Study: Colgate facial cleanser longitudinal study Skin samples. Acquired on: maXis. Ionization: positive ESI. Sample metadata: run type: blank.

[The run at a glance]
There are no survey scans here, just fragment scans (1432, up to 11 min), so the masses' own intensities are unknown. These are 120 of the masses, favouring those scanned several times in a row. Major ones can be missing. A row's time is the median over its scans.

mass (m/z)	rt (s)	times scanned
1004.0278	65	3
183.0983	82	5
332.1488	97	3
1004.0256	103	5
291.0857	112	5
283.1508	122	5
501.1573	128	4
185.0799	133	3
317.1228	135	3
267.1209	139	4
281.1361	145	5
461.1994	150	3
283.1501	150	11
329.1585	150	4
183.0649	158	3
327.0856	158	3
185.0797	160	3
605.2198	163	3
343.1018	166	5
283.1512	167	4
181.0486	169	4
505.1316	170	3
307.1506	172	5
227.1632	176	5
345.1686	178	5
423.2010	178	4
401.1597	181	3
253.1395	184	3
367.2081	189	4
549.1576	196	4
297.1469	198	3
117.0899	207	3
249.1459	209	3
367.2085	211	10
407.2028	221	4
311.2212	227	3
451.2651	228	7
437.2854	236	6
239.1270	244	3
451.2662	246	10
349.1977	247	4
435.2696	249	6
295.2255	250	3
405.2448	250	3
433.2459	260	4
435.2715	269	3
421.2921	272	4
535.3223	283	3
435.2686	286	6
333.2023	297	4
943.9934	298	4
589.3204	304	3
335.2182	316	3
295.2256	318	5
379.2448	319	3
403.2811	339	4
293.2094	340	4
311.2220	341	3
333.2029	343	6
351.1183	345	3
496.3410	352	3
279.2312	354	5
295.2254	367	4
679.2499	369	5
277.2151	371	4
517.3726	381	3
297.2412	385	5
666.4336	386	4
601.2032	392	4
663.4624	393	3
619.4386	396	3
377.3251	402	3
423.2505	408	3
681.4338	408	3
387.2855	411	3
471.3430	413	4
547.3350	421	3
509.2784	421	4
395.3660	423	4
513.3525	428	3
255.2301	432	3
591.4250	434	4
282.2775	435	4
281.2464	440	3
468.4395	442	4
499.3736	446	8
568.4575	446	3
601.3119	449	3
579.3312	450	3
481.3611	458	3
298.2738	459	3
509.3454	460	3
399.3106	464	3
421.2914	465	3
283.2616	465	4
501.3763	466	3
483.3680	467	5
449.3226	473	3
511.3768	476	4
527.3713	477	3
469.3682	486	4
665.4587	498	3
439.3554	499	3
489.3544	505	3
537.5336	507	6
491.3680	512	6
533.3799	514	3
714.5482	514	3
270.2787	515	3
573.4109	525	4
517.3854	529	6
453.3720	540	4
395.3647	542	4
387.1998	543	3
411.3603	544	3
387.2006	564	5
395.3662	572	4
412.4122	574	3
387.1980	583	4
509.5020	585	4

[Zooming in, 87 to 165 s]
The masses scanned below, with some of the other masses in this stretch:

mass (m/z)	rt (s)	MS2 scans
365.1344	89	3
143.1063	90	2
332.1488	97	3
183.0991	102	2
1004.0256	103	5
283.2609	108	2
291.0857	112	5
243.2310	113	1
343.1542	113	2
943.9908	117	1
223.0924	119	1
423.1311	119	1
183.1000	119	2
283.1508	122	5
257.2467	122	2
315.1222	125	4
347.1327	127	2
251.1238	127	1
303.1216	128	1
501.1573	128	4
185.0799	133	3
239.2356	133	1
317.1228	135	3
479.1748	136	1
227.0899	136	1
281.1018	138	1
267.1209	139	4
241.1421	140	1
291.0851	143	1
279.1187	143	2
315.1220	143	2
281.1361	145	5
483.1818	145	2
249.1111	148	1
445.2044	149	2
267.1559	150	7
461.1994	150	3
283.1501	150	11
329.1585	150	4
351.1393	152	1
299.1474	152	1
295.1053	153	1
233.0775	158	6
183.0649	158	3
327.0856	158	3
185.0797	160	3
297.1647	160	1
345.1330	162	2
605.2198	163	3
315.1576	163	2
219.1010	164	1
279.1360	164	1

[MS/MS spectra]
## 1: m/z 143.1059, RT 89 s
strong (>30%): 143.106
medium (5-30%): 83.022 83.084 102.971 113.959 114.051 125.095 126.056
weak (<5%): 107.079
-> Ion formula probably C8H15O2+.

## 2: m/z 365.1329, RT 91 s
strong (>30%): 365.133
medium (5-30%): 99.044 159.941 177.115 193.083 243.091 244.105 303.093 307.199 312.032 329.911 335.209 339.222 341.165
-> Ion formula probably C20H22NaO5+. Another ion of the same compound would help confirm this.

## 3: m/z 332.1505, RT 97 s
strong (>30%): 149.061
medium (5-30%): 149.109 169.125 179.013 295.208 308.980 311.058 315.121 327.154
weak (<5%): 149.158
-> Ion C18H22NO5+, likely [M+NH4]+ of C18H18O5; structure open. This scan alone may not settle the call. (p = 0.87).
Possible structures for C18H18O5 [M+NH4]+ (probability): Diethylene glycol dibenzoate, O=C(OCCOCCOC(=O)c1ccccc1)c1ccccc1 23%; 3-[2-[2-(3-formylphenoxy)ethoxy]ethoxy]benzaldehyde, O=Cc1cccc(OCCOCCOc2cccc(C=O)c2)c1 5%; 2,2'-[Oxybis(2,1-ethanediyloxy)]dibenzaldehyde, O=Cc1ccccc1OCCOCCOc1ccccc1C=O 5%; other 67%
Peaks: m/z 149.061 C9H9O2+ (loss of C9H13NO3); m/z 315.121 C18H19O5+ (loss of NH3)

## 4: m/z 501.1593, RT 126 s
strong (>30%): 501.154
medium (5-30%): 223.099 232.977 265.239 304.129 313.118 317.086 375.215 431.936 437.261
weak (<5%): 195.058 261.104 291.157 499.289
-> Ion formula probably C20H30NaO13+. This scan alone may not settle the call.

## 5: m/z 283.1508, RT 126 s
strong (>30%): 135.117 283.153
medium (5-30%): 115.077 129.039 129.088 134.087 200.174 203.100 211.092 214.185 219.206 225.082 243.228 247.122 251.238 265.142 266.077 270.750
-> Ion formula probably C15H23O5+. This scan alone may not settle the call.

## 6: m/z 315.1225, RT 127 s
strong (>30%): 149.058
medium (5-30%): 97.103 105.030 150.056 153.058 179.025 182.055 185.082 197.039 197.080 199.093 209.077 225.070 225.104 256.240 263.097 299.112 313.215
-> Tentatively Diethylene glycol dibenzoate, O=C(OCCOCCOC(=O)c1ccccc1)c1ccccc1 (C18H18O5, [M+H]+). (p = 0.56).
Possible structures for C18H18O5 [M+H]+ (probability): Diethylene glycol dibenzoate, O=C(OCCOCCOC(=O)c1ccccc1)c1ccccc1 56%; other 44%
Peaks: m/z 149.058 C9H9O2+ (loss of C9H10O3); m/z 185.082 C9H13O4+ (loss of C9H6O); m/z 197.080 C10H13O4+ (loss of C8H6O)

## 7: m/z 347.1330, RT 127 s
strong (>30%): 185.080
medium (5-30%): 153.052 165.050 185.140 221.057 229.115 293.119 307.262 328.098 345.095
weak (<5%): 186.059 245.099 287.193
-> Ion C15H23O9+, likely [M+H]+ of C15H22O9; structure open. (p = 0.81).
Peaks: m/z 185.080 C9H13O4+ (loss of C6H10O5)

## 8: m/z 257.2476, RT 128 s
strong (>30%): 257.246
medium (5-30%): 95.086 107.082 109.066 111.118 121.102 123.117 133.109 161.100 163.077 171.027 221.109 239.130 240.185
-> Ion formula probably C16H33O2+. This scan alone may not settle the call.

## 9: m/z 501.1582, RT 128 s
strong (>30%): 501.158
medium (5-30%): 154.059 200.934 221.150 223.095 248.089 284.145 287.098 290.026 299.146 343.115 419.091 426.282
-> Ion formula probably C20H30NaO13+. This scan alone may not settle the call. (p = 0.67).
Peaks: m/z 221.150 C12H22NaO2+; m/z 287.098 C9H19O10+; m/z 501.158 C20H30NaO13+ precursor

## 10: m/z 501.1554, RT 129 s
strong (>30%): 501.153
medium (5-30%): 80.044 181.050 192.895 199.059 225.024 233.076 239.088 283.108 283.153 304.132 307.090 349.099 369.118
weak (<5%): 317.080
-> Ion formula probably C20H30NaO13+. This scan alone may not settle the call. (p = 0.69).
Peaks: m/z 181.050 C9H9O4+; m/z 225.024 C6H9O9+; m/z 233.076 C11H14NaO4+; m/z 239.088 C10H16NaO5+; m/z 349.099 C10H21O13+ (loss of C10H9Na); m/z 501.153 C20H30NaO13+ precursor

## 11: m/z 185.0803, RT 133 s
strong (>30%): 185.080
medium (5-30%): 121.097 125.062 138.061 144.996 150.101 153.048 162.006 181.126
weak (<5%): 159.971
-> The ion is C9H13O4+. This scan alone may not settle the call.

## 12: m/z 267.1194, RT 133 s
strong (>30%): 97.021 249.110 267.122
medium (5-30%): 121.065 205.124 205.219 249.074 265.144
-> Ion formula probably C12H20NaO5+. This scan alone may not settle the call. (p = 0.77).
Peaks: m/z 121.065 C8H9O+; m/z 249.110 C12H18NaO4+ (loss of H2O); m/z 267.122 C12H20NaO5+ precursor

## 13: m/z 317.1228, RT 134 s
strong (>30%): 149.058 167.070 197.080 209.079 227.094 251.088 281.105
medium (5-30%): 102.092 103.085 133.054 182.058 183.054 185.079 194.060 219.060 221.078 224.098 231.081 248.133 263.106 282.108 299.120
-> Ion formula probably C14H21O8+. Some main peaks are unassigned, so the spectrum may be mixed.

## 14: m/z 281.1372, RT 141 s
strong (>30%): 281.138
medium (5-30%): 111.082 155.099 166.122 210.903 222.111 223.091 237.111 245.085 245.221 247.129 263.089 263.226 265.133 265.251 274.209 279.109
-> Ion formula probably C15H21O5+. This scan alone may not settle the call. Some main peaks are unassigned, so the spectrum may be mixed.

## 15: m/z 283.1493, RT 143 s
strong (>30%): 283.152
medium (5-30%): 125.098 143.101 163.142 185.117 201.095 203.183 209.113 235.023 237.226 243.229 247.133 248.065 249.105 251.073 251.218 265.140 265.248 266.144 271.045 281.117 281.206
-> Precursor loses H2O to 265.140, HPO3 to 203.183.

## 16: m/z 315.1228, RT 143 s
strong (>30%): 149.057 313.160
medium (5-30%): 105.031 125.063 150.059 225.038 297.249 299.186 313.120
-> Ion formula probably C18H19O5+. This scan alone may not settle the call. Some main peaks are unassigned, so the spectrum may be mixed.

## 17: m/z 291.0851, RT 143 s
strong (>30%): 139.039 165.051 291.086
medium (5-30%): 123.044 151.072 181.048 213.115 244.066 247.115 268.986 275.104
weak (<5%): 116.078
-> [M+H]+ of C15H14O6; a weak lead is epicatechin, Oc1cc(O)c2c(c1)OC(c1ccc(O)c(O)c1)C(O)C2 or something close to it.

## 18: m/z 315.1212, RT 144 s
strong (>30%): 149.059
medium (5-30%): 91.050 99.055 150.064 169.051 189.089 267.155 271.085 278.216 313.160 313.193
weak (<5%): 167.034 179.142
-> Ion formula probably C18H19O5+. (p = 0.61).
Peaks: m/z 149.059 C9H9O2+ (loss of C9H10O3); m/z 167.034 C8H7O4+ (loss of C10H12O)

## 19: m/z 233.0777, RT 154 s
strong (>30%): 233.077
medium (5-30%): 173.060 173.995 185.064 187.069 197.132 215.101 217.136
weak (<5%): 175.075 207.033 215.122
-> Ion formula probably C11H14NaO4+. This scan alone may not settle the call.

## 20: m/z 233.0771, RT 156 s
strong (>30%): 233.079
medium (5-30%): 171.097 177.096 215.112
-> Ion formula probably C11H14NaO4+. This scan alone may not settle the call.

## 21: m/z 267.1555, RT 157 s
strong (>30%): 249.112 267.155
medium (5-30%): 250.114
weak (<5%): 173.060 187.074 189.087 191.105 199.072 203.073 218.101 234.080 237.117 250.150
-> The ion is C13H24NaO4+. This scan alone may not settle the call.

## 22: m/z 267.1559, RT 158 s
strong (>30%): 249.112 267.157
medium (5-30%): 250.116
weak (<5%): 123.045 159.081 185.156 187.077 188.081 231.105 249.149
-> The ion is C13H24NaO4+.

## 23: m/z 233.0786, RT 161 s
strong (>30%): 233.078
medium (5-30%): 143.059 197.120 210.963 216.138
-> The ion is C11H14NaO4+. This scan alone may not settle the call.

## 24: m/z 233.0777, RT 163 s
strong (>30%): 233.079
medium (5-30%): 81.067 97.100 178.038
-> Ion C11H14NaO4+, likely [M+Na]+ of C11H14O4; structure open. (p = 0.77).
Peaks: m/z 97.100 C7H13+ (loss of C4HNaO4); m/z 233.079 C11H14NaO4+ precursor

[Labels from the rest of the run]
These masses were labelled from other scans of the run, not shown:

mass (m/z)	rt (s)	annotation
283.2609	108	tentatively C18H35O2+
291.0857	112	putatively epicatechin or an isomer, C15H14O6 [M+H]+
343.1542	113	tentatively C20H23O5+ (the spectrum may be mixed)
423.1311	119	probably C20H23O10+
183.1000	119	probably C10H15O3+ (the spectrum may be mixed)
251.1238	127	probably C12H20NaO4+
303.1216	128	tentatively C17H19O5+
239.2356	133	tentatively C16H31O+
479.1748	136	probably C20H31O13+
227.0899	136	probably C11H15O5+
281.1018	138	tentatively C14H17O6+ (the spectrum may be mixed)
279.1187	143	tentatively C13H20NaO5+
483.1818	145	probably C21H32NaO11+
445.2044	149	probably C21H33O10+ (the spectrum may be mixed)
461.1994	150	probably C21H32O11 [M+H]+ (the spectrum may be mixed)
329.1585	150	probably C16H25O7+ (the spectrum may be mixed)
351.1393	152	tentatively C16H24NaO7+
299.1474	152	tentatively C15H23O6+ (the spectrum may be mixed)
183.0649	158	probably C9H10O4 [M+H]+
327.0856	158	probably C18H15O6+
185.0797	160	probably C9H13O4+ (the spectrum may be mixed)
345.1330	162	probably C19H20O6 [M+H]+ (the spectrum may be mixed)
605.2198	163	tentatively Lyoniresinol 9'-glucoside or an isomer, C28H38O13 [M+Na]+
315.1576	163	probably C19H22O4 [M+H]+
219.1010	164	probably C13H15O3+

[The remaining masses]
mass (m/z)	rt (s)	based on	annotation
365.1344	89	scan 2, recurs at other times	tentatively C20H22NaO5+ (perhaps background, or a peak's tail)
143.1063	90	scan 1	tentatively C8H15O2+
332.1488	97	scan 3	probably C18H18O5 [M+NH4]+
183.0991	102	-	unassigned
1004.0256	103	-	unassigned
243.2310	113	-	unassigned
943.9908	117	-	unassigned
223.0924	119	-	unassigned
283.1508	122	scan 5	tentatively C15H23O5+
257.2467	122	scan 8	tentatively C16H33O2+
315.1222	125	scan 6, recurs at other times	tentatively Diethylene glycol dibenzoate, C18H18O5 [M+H]+, usually a lab contaminant (perhaps background, or a peak's tail)
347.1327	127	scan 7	probably C15H22O9 [M+H]+
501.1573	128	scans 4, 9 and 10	tentatively C20H30NaO13+
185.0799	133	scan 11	probably C9H13O4+
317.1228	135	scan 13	tentatively C14H21O8+ (the spectrum may be mixed)
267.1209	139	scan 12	tentatively C12H20NaO5+
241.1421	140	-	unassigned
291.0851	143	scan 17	tentatively epicatechin or an isomer, C15H14O6 [M+H]+
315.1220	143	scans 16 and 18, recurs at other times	tentatively C18H19O5+ (the spectrum may be mixed) (perhaps background, or a peak's tail)
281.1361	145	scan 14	tentatively C15H21O5+ (the spectrum may be mixed)
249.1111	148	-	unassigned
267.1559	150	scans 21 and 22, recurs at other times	probably C13H24NaO4+ (perhaps background, or a peak's tail)
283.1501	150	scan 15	unassigned
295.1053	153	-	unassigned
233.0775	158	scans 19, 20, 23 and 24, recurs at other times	probably C11H14O4 [M+Na]+ (perhaps background, or a peak's tail)
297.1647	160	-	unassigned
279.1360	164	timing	probably [M+H-2H2O]+ of the molecule that gives 315.1576 (C19H22O4)

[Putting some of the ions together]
- At 163 s, 2 masses probably come from one molecule, C19H22O4: 315.1576 [M+H]+ and 279.1360 [M+H-2H2O]+.